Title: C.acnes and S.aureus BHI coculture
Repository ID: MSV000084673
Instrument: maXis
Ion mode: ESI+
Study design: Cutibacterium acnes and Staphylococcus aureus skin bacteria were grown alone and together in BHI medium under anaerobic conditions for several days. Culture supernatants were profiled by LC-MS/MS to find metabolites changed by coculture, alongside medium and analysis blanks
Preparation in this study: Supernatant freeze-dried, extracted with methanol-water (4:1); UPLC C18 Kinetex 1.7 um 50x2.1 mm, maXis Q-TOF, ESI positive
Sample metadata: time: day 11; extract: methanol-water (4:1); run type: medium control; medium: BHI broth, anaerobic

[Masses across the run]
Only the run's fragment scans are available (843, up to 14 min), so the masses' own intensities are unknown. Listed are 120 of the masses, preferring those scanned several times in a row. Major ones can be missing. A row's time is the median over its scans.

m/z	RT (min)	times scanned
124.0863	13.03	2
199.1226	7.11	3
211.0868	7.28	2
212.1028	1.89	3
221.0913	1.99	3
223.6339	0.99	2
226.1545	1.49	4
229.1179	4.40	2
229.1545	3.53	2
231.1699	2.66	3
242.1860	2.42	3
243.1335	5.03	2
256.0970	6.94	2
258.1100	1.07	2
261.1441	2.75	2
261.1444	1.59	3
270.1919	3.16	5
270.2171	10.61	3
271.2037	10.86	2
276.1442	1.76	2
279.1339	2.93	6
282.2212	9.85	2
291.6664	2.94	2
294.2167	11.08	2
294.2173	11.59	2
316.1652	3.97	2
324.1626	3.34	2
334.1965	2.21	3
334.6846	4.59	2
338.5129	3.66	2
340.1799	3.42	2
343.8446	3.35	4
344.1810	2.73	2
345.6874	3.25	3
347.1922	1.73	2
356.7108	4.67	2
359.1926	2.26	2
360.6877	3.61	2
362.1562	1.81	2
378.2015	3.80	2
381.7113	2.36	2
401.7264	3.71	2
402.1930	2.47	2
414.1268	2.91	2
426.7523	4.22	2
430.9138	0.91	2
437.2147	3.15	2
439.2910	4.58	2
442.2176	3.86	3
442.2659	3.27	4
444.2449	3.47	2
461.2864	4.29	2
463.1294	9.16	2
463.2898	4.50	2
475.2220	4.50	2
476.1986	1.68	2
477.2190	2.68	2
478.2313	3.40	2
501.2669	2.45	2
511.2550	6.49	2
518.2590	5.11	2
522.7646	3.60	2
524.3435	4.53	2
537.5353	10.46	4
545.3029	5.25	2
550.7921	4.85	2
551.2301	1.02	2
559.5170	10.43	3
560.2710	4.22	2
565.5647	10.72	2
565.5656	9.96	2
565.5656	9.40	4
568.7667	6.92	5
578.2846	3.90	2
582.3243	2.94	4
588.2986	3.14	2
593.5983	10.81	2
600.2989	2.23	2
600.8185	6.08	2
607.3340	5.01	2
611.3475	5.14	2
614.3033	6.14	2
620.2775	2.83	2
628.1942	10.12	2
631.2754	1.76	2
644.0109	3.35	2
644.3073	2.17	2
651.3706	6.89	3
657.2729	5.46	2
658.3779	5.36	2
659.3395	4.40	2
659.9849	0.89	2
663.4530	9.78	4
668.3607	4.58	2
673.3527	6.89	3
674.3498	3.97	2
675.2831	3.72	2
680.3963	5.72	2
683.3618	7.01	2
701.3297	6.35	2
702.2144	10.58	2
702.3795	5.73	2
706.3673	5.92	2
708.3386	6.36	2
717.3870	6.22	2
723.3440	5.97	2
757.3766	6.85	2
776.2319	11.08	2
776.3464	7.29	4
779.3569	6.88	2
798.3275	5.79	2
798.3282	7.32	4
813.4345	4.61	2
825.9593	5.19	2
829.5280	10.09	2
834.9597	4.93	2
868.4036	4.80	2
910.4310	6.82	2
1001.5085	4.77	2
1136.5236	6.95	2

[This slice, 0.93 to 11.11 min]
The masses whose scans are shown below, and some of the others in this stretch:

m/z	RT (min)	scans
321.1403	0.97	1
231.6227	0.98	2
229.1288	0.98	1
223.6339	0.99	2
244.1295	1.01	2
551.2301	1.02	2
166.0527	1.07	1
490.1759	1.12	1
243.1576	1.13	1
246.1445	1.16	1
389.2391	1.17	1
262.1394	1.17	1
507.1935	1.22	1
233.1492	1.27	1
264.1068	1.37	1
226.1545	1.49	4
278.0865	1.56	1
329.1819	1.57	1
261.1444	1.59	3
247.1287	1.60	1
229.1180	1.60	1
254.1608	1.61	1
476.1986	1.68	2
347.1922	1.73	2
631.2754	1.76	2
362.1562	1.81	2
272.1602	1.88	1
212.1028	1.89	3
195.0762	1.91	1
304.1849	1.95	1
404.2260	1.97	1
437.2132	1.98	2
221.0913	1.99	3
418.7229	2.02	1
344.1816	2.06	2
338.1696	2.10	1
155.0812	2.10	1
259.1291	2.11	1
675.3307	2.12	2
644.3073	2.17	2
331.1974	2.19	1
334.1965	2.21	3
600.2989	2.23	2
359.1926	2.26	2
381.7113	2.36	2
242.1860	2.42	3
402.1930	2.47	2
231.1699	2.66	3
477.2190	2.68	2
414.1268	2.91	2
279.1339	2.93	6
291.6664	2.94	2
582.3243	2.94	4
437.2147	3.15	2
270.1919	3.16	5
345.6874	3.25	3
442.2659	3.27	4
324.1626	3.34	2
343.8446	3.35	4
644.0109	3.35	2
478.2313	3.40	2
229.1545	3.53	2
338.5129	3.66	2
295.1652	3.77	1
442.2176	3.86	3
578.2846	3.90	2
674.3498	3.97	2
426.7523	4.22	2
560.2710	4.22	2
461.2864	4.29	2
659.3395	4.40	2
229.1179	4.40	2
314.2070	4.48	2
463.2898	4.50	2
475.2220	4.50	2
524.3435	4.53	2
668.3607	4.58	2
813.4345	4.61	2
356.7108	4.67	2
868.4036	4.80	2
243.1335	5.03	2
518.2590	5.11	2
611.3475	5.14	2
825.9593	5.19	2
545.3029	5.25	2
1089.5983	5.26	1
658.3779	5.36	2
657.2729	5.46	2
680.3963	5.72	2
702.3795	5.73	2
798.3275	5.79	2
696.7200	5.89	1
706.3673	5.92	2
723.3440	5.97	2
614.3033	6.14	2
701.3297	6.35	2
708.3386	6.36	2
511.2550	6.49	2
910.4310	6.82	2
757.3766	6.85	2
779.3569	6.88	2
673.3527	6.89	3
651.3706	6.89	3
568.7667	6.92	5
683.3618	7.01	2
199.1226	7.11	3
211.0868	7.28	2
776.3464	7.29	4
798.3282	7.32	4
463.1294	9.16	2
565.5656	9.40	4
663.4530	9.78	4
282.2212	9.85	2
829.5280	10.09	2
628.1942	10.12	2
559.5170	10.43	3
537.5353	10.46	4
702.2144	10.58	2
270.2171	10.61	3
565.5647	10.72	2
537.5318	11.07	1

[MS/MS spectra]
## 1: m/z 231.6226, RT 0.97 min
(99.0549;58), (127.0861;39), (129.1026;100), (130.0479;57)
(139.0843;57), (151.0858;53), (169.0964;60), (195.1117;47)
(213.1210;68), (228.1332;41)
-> Unknown.

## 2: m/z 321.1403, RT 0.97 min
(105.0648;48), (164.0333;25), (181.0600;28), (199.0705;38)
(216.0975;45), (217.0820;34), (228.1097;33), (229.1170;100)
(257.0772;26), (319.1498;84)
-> Low-mass fragments fit 105.0648 C3H9N2O2+.

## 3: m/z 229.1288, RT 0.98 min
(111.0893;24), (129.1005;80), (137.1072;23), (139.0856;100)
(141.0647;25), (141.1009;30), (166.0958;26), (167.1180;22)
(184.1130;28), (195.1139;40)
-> Best ion formula, uncertain: C9H17N4O3+.

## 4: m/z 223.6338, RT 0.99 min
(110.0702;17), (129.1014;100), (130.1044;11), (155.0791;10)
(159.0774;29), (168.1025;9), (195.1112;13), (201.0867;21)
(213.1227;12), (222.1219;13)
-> Not annotated.

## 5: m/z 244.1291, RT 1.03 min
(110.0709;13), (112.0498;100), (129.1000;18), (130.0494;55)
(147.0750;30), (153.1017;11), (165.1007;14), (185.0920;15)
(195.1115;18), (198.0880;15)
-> [M+H]+ of C10H17N3O4; probably Pro-Gln, NC(=O)CCC(NC(=O)C1CCCN1)C(=O)O or a near isomer. Confidence 0.72. Likely class: Carboxylic acids and derivatives. A better scan would help confirm this.
Candidates for C10H17N3O4 [M+H]+, with the chance of each:
0.41 Pro-Gln, NC(=O)CCC(NC(=O)C1CCCN1)C(=O)O
0.59 not listed
Assigned peaks:
110.0709 = C5H8N3+ (C5H10O4 lost)
112.0498 = C4H6N3O+ (C6H12O3 lost)
130.0494 = C5H8NO3+ (C5H10N2O lost)
147.0750 = C5H11N2O3+ (C5H7NO lost)
153.1017 = C8H13N2O+ (C2H5NO3 lost)
165.1007 = C9H13N2O+ (CH5NO3 lost)
185.0920 = C8H13N2O3+ (C2H5NO lost)

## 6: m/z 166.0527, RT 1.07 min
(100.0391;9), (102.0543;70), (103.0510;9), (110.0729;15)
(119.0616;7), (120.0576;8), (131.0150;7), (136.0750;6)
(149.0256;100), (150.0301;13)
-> Tentatively Methionine sulfoxide, C[S+]([O-])CCC(N)C(=O)O (C5H11NO3S, [M+H]+). Confidence 0.51.
Candidates for C5H11NO3S [M+H]+, with the chance of each:
0.51 Methionine sulfoxide, C[S+]([O-])CCC(N)C(=O)O
0.03 2-amino-4-methylsulfanyloxybutanoic acid, CSOCCC(N)C(=O)O
0.46 not listed
Assigned peaks:
100.0391 = C4H6NO2+
102.0543 = C4H8NO2+ (CH4OS lost)
131.0150 = C5H7O2S+ (H2O + NH3 lost)
149.0256 = C5H9O3S+ (NH3 lost)

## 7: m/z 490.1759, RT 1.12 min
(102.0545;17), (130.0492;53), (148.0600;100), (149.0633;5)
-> Reads as magnesium adduct ion (MgC17H30N4O11+). Confidence 0.56.

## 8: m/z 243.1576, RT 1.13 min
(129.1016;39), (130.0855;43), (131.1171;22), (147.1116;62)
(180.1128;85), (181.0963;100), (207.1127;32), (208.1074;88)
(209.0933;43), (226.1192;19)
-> Not annotated.

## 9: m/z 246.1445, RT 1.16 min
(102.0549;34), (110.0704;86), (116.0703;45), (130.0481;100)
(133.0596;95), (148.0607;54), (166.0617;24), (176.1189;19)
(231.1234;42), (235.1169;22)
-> Likely formula C10H19N3O4 ([M+H]+, ion C10H20N3O4+). A better scan would help confirm this. Confidence 0.93.
Assigned peaks:
102.0549 = C4H8NO2+ (C6H12N2O2 lost)
110.0704 = C5H8N3+ (C5H12O4 lost)
116.0703 = C5H10NO2+ (C5H10N2O2 lost)
133.0596 = C4H9N2O3+ (C6H11NO lost)
148.0607 = C5H10NO4+ (C5H10N2 lost)
166.0617 = C9H10O3+•

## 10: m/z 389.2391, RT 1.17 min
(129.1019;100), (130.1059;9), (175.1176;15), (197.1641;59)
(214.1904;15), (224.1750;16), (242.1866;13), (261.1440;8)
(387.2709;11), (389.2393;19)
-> Likely formula C17H32N4O6 ([M+H]+, ion C17H33N4O6+). Confidence 0.98. Likely class: Polypeptides.
Candidates for C17H32N4O6 [M+H]+, with the chance of each:
0.08 Lys-Leu-Glu, CC(C)CC(NC(=O)C(N)CCCCN)C(=O)NC(CCC(=O)O)C(=O)O
0.06 Lys-Ile-Glu, CCC(C)C(NC(=O)C(N)CCCCN)C(=O)NC(CCC(=O)O)C(=O)O
0.86 not listed
Assigned peaks:
129.1019 = C6H13N2O+
175.1176 = C6H15N4O2+
197.1641 = C11H21N2O+ (C6H12N2O5 lost)
214.1904 = C11H24N3O+ (C6H9NO5 lost)
224.1750 = C12H22N3O+ (C5H11NO5 lost)
261.1440 = C11H21N2O5+ (C6H12N2O lost)
389.2393 = C17H33N4O6+ precursor

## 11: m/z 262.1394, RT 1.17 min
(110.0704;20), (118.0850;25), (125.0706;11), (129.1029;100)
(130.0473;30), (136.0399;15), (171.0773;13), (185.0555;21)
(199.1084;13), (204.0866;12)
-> Best ion formula, uncertain: C10H20N3O5+. A better scan would help confirm this.

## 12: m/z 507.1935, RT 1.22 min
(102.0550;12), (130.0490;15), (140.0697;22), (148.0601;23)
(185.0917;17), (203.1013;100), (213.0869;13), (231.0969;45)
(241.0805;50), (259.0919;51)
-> Likely formula C19H30N4O12 ([M+H]+, ion C19H31N4O12+). Confidence 0.90.
Candidates for C19H30N4O12 [M+H]+, with the chance of each:
0.13 CC(O)C(N)C(=O)NC(CCC(=O)O)C(=O)NC(CCC(=O)O)C(=O)NC(CCC(=O)O)C(=O)O (in silico)
0.87 not listed
Assigned peaks:
102.0550 = C4H8NO2+
130.0490 = C5H8NO3+
140.0697 = C7H10NO2+
148.0601 = C5H10NO4+
185.0917 = C8H13N2O3+
203.1013 = C8H15N2O4+
213.0869 = C9H13N2O4+
231.0969 = C9H15N2O5+
241.0805 = C10H13N2O5+
259.0919 = C10H15N2O6+

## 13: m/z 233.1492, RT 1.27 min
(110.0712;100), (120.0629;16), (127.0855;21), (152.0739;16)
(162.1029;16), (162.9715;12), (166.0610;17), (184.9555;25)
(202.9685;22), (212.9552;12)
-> Best ion formula, uncertain: C10H21N2O4+. A better scan would help confirm this. Much of the strong signal is not assigned to this ion.

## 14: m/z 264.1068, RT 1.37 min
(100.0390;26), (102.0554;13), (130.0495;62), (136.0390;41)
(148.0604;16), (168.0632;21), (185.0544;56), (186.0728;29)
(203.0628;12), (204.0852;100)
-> Likely formula C10H17NO7 ([M+H]+, ion C10H18NO7+). A better scan would help confirm this. Confidence 0.71.
Assigned peaks:
100.0390 = C4H6NO2+ (C6H12O5 lost)
102.0554 = C4H8NO2+ (C6H10O5 lost)
130.0495 = C5H8NO3+ (C5H10O4 lost)
136.0390 = C7H6NO2+
148.0604 = C5H10NO4+ (C5H8O3 lost)
204.0852 = C8H14NO5+ (C2H4O2 lost)

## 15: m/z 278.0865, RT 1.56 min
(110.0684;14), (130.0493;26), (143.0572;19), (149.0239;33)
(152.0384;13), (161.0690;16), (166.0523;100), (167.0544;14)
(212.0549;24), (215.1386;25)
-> Composition C10H16NO8+; not identified further. Another ion of the same compound would help confirm this.

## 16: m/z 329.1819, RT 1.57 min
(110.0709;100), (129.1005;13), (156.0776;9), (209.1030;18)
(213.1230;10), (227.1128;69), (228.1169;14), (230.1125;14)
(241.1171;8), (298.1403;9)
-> Best ion formula, uncertain: C14H25N4O5+. Another ion of the same compound would help confirm this. Confidence 0.85.
Assigned peaks:
110.0709 = C5H8N3+
209.1030 = C9H13N4O2+ (C5H12O3 lost)
213.1230 = C10H17N2O3+ (C4H8N2O2 lost)
227.1128 = C9H15N4O3+ (C5H10O2 lost)
230.1125 = C9H16N3O4+ (C5H9NO lost)
241.1171 = C11H17N2O4+ (C3H8N2O lost)

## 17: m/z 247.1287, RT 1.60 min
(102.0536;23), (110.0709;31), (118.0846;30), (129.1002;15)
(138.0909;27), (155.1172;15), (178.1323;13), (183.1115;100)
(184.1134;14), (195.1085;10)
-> Likely formula C10H18N2O5 ([M+H]+, ion C10H19N2O5+). Confidence 0.77. Likely class: Carboxylic acids and derivatives.
Candidates for C10H18N2O5 [M+H]+, with the chance of each:
0.14 gamma-glutamylvaline, CC(C)C(NC(=O)CCC(N)C(=O)O)C(=O)O
0.06 H-glu-val-oh, CC(C)C(NC(=O)C(N)CCC(=O)O)C(=O)O
0.80 not listed
Assigned peaks:
102.0536 = C4H8NO2+ (C6H11NO3 lost)
138.0909 = C8H12NO+ (C2H7NO4 lost)
155.1172 = C8H15N2O+ (C2H4O4 lost)
183.1115 = C9H15N2O2+ (CH2O2 + H2O lost)

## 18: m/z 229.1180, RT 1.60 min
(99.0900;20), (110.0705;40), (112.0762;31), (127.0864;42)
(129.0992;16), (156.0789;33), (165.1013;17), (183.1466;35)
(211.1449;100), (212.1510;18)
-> Composition C10H17N2O4+; not identified further. Another ion of the same compound would help confirm this. Much of the strong signal is not assigned to this ion.

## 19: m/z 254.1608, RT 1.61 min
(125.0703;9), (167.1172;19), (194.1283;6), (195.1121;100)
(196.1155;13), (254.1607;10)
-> [M+H]+ of C11H19N5O2; a weak lead is Verpacamide A, NC(N)=NCCCC1NC(=O)C2CCCN2C1=O or something close to it. Confidence 0.59. Likely class: Carboxylic acids and derivatives.
Assigned peaks:
125.0703 = C6H9N2O+ (C5H11N3O lost)
167.1172 = C9H15N2O+ (C2H5N3O lost)
194.1283 = C10H16N3O+ (CH4N2O lost)
195.1121 = C10H15N2O2+ (CH5N3 lost)
254.1607 = C11H20N5O2+ precursor

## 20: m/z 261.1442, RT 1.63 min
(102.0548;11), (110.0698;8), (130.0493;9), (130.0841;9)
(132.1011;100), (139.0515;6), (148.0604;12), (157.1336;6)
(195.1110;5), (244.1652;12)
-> Likely formula C11H20N2O5 ([M+H]+, ion C11H21N2O5+). Confidence 0.81. Likely class: Carboxylic acids and derivatives.
Candidates for C11H20N2O5 [M+H]+, with the chance of each:
0.08 gamma-Glu-Ile, CCC(C)C(NC(=O)CCC(N)C(=O)O)C(=O)O
0.06 gamma-Glutamylleucine, CC(C)CC(NC(=O)CCC(N)C(=O)O)C(=O)O
0.86 not listed
Assigned peaks:
102.0548 = C4H8NO2+ (C7H13NO3 lost)
130.0493 = C5H8NO3+ (C6H13NO2 lost)
132.1011 = C6H14NO2+ (C5H7NO3 lost)
148.0604 = C5H10NO4+ (C6H11NO lost)
157.1336 = C8H17N2O+ (C3H4O4 lost)
195.1110 = C10H15N2O2+

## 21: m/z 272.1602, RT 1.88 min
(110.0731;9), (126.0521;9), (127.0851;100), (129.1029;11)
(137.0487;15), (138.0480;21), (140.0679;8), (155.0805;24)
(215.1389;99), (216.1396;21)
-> Likely formula C12H21N3O4 ([M+H]+, ion C12H22N3O4+). A better scan would help confirm this. Confidence 0.77.
Candidates for C12H21N3O4 [M+H]+, with the chance of each:
0.16 Gly-Pro-Val, CC(C)C(NC(=O)C1CCCN1C(=O)CN)C(=O)O
0.84 not listed
Assigned peaks:
127.0851 = C6H11N2O+ (C6H11NO3 lost)
155.0805 = C7H11N2O2+ (C5H11NO2 lost)
215.1389 = C10H19N2O3+ (C2H3NO lost)

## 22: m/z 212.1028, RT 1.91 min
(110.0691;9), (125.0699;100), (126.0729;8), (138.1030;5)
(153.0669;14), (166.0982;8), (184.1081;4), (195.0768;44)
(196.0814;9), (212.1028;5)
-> Likely formula C9H13N3O3 ([M+H]+, ion C9H14N3O3+). Confidence 0.90. Likely class: Carboxylic acids and derivatives. A better scan would help confirm this.
Assigned peaks:
125.0699 = C6H9N2O+ (C3H5NO2 lost)
184.1081 = C8H14N3O2+ (CO lost)
212.1028 = C9H14N3O3+ precursor

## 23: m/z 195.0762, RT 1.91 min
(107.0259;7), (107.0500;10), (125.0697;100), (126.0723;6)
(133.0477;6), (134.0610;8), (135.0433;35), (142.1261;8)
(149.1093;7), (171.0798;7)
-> Elutes with scan 22, and together they fit one molecule, C9H13N3O3, as [M+H]+ there and [M+H-NH3]+ here. So this ion is probably C9H11N2O3+.
Candidates for C9H10N2O3 [M+H]+, with the chance of each:
0.08 N-carbamoyl-phenylglycine, NC(=O)NC(C(=O)O)c1ccccc1
0.07 CN(Cc1cccc(C(=O)O)c1)N=O (in silico)
0.05 CN(Cc1ccccc1C(=O)O)N=O (in silico)
0.80 not listed
Assigned peaks:
125.0697 = C6H9N2O+ (C3H2O2 lost)
135.0433 = C8H7O2+ (CH4N2O lost)

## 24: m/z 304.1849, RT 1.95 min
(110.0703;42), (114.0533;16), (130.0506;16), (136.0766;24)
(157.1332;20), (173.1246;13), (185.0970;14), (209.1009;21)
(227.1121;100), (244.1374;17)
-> Best ion formula, uncertain: C13H26N3O5+. A better scan would help confirm this.

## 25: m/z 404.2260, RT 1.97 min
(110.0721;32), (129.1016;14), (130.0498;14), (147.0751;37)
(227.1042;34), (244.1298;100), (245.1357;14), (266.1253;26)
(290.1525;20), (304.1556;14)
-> Low-mass fragments fit 147.0751 C5H11N2O3+, 130.0498 C5H8NO3+, 129.1016 C6H13N2O+.

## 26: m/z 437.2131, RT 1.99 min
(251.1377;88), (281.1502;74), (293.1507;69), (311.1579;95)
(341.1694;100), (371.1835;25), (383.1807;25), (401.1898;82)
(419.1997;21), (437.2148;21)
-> Precursor loses 2 H2O to 401.1898, 3 H2O to 383.1807.

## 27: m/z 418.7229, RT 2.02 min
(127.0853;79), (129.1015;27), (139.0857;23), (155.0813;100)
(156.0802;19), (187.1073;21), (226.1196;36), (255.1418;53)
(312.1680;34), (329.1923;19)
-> Low-mass fragments fit 156.0802 C11H10N+, 155.0813 C7H11N2O2+, 139.0857 C7H11N2O+, 129.1015 C6H13N2O+.

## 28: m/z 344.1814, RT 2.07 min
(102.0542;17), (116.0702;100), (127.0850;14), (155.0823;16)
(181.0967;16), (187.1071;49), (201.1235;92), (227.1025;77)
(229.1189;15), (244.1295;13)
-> Best ion formula, uncertain: C15H26N3O6+. Confidence 0.87.
Assigned peaks:
102.0542 = C4H8NO2+
116.0702 = C5H10NO2+
127.0850 = C6H11N2O+
181.0967 = C9H13N2O2+ (C6H13NO4 lost)
187.1071 = C8H15N2O3+ (C7H11NO3 lost)
227.1025 = C10H15N2O4+ (C5H11NO2 lost)

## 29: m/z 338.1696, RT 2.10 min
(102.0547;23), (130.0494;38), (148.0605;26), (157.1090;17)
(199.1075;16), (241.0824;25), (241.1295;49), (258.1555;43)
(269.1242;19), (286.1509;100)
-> Low-mass fragments fit 130.0494 C5H8NO3+, 102.0547 C4H8NO2+.

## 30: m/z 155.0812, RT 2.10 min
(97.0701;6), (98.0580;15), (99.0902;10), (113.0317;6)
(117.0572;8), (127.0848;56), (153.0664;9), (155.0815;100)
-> Composition C7H11N2O2+; not identified further. A better scan would help confirm this.

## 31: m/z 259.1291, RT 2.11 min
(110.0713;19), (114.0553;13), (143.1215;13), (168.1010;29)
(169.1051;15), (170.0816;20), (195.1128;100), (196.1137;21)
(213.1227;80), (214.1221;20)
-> Best ion formula, uncertain: C11H19N2O5+. Confidence 0.61.
Assigned peaks:
114.0553 = C5H8NO2+ (C6H11NO3 lost)
168.1010 = C9H14NO2+ (C2H5NO3 lost)
195.1128 = C10H15N2O2+ (CH2O2 + H2O lost)
213.1227 = C10H17N2O3+ (CH2O2 lost)

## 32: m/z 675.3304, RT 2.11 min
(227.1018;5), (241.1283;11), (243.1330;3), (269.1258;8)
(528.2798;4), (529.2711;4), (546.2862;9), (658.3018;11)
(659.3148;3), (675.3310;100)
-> Likely formula C27H46N8O12 ([M+H]+, ion C27H47N8O12+). Confidence 0.87. Likely class: Polypeptides.
Candidates for C27H46N8O12 [M+H]+, with the chance of each:
0.16 CC(C)CC(NC(=O)C(CCC(=O)O)NC(=O)C(N)CCCN=C(N)N)C(=O)NC(CCC(=O)O)C(=O)NC(CCC(=O)O)C(=O)O
0.05 CCC(C)C(NC(=O)C(CCC(=O)O)NC(=O)C(N)CCCNC(=N)N)C(=O)NC(CCC(=O)O)C(=O)NC(CCC(=O)O)C(=O)O (in silico)
0.79 not listed
Assigned peaks:
227.1018 = C10H15N2O4+
241.1283 = C10H17N4O3+
269.1258 = C14H15N5O+•
529.2711 = C21H37N8O8+ (C6H10O4 lost)
546.2862 = C22H40N7O9+ (C5H7NO3 lost)
658.3018 = C27H44N7O12+ (NH3 lost)
675.3310 = C27H47N8O12+ precursor

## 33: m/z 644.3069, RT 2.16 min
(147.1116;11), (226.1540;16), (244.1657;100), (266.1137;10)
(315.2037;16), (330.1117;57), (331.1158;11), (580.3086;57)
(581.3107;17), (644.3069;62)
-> Best ion formula, uncertain: C27H46N7O9S+. Confidence 0.68.
Assigned peaks:
147.1116 = C6H15N2O2+
226.1540 = C11H20N3O2+
266.1137 = C13H12N7+
644.3069 = C27H46N7O9S+ precursor

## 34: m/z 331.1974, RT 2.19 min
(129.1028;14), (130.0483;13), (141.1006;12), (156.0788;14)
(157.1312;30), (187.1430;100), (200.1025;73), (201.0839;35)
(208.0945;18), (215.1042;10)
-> Best ion formula, uncertain: C14H27N4O5+. This spectrum alone may not be enough to confirm it. Confidence 0.66.
Candidates for C14H26N4O5 [M+H]+, with the chance of each:
0.15 Asn-Val-Val, CC(C)C(NC(=O)C(NC(=O)C(N)CC(N)=O)C(C)C)C(=O)O
0.85 not listed
Assigned peaks:
187.1430 = C9H19N2O2+ (C5H8N2O3 lost)
200.1025 = C8H14N3O3+ (C6H13NO2 lost)
215.1042 = C12H13N3O+•

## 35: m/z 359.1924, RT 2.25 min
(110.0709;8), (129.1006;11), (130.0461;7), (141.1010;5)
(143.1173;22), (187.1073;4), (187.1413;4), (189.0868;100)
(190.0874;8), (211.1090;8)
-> Low-mass fragments fit 143.1173 C7H15N2O+, 110.0709 C5H8N3+.

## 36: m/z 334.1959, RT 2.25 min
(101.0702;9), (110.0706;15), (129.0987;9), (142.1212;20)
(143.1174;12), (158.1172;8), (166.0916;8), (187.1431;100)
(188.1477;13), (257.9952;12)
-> Likely formula C14H27N3O6 ([M+H]+, ion C14H28N3O6+). A better scan would help confirm this. Confidence 0.82.
Candidates for C14H27N3O6 [M+H]+, with the chance of each:
0.08 Leu-Thr-Thr, CC(C)CC(N)C(=O)NC(C(=O)NC(C(=O)O)C(C)O)C(C)O
0.03 Ile-Thr-Thr, CCC(C)C(N)C(=O)NC(C(=O)NC(C(=O)O)C(C)O)C(C)O
0.03 Thr-Ile-Thr, CCC(C)C(NC(=O)C(N)C(C)O)C(=O)NC(C(=O)O)C(C)O
0.86 not listed
Assigned peaks:
101.0702 = C4H9N2O+
110.0706 = C5H8N3+
142.1212 = C8H16NO+ (C6H12N2O5 lost)
143.1174 = C7H15N2O+ (C7H13NO5 lost)
158.1172 = C8H16NO2+ (C6H12N2O4 lost)
187.1431 = C9H19N2O2+ (C5H9NO4 lost)

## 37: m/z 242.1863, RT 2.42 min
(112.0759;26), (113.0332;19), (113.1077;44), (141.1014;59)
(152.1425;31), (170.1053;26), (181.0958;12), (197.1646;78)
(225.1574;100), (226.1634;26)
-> Precursor loses CH3NO to 197.1646. Low-mass fragments fit 152.1425 C10H18N+, 141.1014 C7H13N2O+, 112.0759 C6H10NO+.

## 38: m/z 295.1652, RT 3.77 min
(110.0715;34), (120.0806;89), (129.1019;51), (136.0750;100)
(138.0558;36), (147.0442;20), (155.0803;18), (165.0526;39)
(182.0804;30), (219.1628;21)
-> Likely formula C15H22N2O4 ([M+H]+, ion C15H23N2O4+). Confidence 0.95. Likely class: Carboxylic acids and derivatives.
Candidates for C15H22N2O4 [M+H]+, with the chance of each:
0.14 2-(5-aminohexanoylamino)-3-(4-hydroxyphenyl)propanoic acid, CC(N)CCCC(=O)NC(Cc1ccc(O)cc1)C(=O)O
0.13 2-(6-aminohexanoylamino)-3-(4-hydroxyphenyl)propanoic acid, NCCCCCC(=O)NC(Cc1ccc(O)cc1)C(=O)O
0.05 H-Leu-Tyr-OH, CC(C)CC(N)C(=O)NC(Cc1ccc(O)cc1)C(=O)O
0.68 not listed
Assigned peaks:
120.0806 = C8H10N+ (C7H13NO4 lost)
129.1019 = C6H13N2O+ (C9H10O3 lost)
136.0750 = C8H10NO+ (C7H13NO3 lost)
147.0442 = C9H7O2+ (C6H16N2O2 lost)
155.0803 = C7H11N2O2+ (C8H12O2 lost)
182.0804 = C9H12NO3+ (C6H11NO lost)

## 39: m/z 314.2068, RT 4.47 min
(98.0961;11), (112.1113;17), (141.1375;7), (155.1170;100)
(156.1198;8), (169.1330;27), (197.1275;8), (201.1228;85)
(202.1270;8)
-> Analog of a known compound (CC(CC(N)=O)NCC(=O)NC(C(=O)O)C(C)C); mass difference +54.0470, +C4H6. That gives C15H27N3O4 ([M+H]+). The link is tentative.
Assigned peaks:
98.0961 = C6H12N+
155.1170 = C8H15N2O+ (C7H13NO3 lost)
169.1330 = C9H17N2O+ (C6H11NO3 lost)
201.1228 = C9H17N2O3+ (C6H11NO lost)

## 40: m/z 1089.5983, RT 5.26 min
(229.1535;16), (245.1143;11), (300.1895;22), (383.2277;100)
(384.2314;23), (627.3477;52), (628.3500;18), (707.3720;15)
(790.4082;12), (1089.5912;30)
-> Likely formula C55H80N10O13 ([M+H]+, ion C55H81N10O13+). Confidence 0.91. Likely class: Polypeptides.
Candidates for C55H80N10O13 [M+H]+, with the chance of each:
0.50 CCC(C)C(NC(=O)C1CCCN1C(=O)CNC(=O)C1CCCN1C(=O)C(Cc1ccccc1)NC(=O)C1CCCN1C(=O)C(Cc1ccc(O)cc1)NC(=O)C(NC(=O)C(CC(C)C)NC(=O)C(N)CO)C(C)C)C(=O)O
0.50 not listed
Assigned peaks:
229.1535 = C11H21N2O3+
245.1143 = C11H13N6O+
300.1895 = C14H26N3O4+
1089.5912 = C55H81N10O13+ precursor

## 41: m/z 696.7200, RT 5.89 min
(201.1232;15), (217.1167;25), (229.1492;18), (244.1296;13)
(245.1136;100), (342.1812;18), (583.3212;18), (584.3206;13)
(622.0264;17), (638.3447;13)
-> Unassigned.

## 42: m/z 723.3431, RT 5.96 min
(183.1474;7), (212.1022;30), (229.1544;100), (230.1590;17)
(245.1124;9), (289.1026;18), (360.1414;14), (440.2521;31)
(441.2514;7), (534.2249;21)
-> Best formula C39H43FN8O5 as [M+H]+; not identified further.
Assigned peaks:
229.1544 = C11H21N2O3+
289.1026 = C12H13N6O3+

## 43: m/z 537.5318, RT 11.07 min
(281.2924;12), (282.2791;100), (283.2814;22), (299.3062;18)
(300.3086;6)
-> Best ion formula, uncertain: C34H69N2O2+. A better scan would help confirm this. Confidence 0.67.
Candidates for C34H68N2O2 [M+H]+, with the chance of each:
0.44 N-[2-(hexadecanoylamino)ethyl]hexadecanamide, CCCCCCCCCCCCCCCC(=O)NCCNC(=O)CCCCCCCCCCCCCCC
0.56 not listed
Assigned peaks:
282.2791 = C18H36NO+

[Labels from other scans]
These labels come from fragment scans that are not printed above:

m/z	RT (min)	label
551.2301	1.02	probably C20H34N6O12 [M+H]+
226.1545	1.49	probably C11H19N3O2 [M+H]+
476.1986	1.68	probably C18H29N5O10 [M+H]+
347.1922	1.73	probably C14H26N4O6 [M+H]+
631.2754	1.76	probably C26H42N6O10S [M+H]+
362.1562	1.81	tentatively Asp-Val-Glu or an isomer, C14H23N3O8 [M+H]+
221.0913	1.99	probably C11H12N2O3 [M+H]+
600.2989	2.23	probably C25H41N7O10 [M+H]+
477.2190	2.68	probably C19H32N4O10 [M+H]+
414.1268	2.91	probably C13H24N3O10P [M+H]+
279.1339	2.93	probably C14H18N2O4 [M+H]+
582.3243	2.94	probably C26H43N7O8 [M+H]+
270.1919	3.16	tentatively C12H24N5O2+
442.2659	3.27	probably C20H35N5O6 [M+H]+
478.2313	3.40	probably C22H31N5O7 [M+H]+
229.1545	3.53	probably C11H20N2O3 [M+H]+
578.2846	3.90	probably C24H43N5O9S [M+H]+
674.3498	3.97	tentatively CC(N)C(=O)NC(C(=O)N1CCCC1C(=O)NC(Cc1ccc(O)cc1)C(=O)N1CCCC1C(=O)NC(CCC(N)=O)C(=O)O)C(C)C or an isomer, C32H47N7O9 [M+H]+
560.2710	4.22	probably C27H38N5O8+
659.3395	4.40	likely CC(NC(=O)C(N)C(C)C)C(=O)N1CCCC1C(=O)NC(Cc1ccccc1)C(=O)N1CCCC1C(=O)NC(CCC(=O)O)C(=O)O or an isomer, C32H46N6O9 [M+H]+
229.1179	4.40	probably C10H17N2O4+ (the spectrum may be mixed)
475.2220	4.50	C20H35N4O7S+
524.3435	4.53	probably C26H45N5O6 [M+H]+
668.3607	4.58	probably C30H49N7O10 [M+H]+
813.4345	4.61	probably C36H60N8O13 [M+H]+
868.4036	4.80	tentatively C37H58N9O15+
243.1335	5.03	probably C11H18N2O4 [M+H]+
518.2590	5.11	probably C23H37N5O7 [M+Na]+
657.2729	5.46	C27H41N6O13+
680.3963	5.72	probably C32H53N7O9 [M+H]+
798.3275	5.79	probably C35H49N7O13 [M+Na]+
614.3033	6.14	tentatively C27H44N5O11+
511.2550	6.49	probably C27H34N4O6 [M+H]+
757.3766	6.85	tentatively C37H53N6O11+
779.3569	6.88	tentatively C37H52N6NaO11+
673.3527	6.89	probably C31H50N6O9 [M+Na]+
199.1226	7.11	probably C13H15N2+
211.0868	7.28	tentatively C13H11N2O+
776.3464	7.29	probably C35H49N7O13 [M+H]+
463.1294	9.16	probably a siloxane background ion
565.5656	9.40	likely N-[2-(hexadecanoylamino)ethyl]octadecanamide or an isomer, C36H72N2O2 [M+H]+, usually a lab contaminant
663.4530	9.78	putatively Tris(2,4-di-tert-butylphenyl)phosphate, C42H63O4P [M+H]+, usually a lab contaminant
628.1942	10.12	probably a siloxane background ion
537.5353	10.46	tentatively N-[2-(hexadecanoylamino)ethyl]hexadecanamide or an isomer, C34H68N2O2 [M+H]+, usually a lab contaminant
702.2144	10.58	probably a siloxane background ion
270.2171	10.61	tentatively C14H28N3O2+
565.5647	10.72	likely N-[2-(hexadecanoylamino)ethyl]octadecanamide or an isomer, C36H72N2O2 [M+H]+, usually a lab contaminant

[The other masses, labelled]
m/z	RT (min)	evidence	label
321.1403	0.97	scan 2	unassigned
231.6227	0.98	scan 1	unassigned
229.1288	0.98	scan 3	tentatively C9H17N4O3+
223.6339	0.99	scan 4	unassigned
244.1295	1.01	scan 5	likely Pro-Gln or an isomer, C10H17N3O4 [M+H]+
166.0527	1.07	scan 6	tentatively Methionine sulfoxide, C5H11NO3S [M+H]+
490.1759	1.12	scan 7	probably a magnesium adduct ion
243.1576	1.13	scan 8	unassigned
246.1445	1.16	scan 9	probably C10H19N3O4 [M+H]+
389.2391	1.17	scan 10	probably C17H32N4O6 [M+H]+
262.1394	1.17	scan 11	tentatively C10H20N3O5+
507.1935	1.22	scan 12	probably C19H30N4O12 [M+H]+
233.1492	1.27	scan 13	tentatively C10H21N2O4+ (the spectrum may be mixed)
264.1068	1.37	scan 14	probably C10H17NO7 [M+H]+
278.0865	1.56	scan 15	probably C10H16NO8+
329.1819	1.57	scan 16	tentatively C14H25N4O5+
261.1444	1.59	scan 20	probably C11H20N2O5 [M+H]+
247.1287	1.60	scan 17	probably C10H18N2O5 [M+H]+
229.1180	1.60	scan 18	probably C10H17N2O4+ (the spectrum may be mixed)
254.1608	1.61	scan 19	tentatively Verpacamide A or an isomer, C11H19N5O2 [M+H]+
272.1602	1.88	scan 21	probably C12H21N3O4 [M+H]+
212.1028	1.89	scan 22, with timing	probably [M+NH4]+ of the molecule that gives 195.0762 (C9H10N2O3)
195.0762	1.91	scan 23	probably C9H10N2O3 [M+H]+
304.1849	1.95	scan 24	tentatively C13H26N3O5+
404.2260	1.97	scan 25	unassigned
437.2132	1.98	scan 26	unassigned
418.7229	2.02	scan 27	unassigned
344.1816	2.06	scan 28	tentatively C15H26N3O6+
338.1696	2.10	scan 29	unassigned
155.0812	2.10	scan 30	probably C7H11N2O2+
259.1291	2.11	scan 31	tentatively C11H19N2O5+
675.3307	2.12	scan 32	probably C27H46N8O12 [M+H]+
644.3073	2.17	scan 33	tentatively C27H46N7O9S+
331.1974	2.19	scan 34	tentatively C14H27N4O5+
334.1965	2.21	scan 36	probably C14H27N3O6 [M+H]+
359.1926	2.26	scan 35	unassigned
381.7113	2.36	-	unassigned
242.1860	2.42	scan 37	unassigned
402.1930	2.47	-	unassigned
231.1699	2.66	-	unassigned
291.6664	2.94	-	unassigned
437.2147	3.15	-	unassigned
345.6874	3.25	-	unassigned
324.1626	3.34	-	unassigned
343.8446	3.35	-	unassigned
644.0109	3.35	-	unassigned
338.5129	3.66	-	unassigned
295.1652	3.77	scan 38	probably C15H22N2O4 [M+H]+
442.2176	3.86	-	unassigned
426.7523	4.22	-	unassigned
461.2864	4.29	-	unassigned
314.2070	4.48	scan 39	probably C15H27N3O4 [M+H]+
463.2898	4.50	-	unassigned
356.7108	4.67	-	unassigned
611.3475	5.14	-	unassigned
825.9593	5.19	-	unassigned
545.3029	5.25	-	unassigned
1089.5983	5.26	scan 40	probably C55H80N10O13 [M+H]+
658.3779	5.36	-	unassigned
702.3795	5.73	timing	probably [M+Na]+ of the molecule that gives 680.3963 (C32H53N7O9)
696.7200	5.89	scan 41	unassigned
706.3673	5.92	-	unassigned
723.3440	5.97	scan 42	probably C39H43FN8O5 [M+H]+
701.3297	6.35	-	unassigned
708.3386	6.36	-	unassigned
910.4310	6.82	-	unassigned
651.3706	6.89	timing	probably [M+H]+ of the molecule that gives 673.3527 (C31H50N6O9)
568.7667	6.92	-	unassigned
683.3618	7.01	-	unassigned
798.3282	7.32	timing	probably [M+Na]+ of the molecule that gives 776.3464 (C35H49N7O13)
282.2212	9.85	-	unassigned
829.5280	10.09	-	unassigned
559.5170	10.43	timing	probably [M+Na]+ of the molecule that gives 537.5353 (tentatively N-[2-(hexadecanoylamino)ethyl]hexadecanamide or an isomer), usually a lab contaminant
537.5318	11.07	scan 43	tentatively C34H69N2O2+

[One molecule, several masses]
- At 1.91 min, 2 masses probably come from one molecule, C9H10N2O3: 195.0762 [M+H]+ and 212.1028 [M+NH4]+.
- At 5.72 min, 2 masses probably come from one molecule, C32H53N7O9: 680.3963 [M+H]+ and 702.3795 [M+Na]+.
- At 6.89 min, 2 masses probably come from one molecule, C31H50N6O9: 673.3527 [M+Na]+ and 651.3706 [M+H]+.
- At 7.29 min, 2 masses probably come from one molecule, C35H49N7O13: 776.3464 [M+H]+ and 798.3282 [M+Na]+.
- At 10.46 min, 2 masses probably come from one molecule, tentatively N-[2-(hexadecanoylamino)ethyl]hexadecanamide or an isomer (C34H68N2O2), usually a lab contaminant: 537.5353 [M+H]+ and 559.5170 [M+Na]+.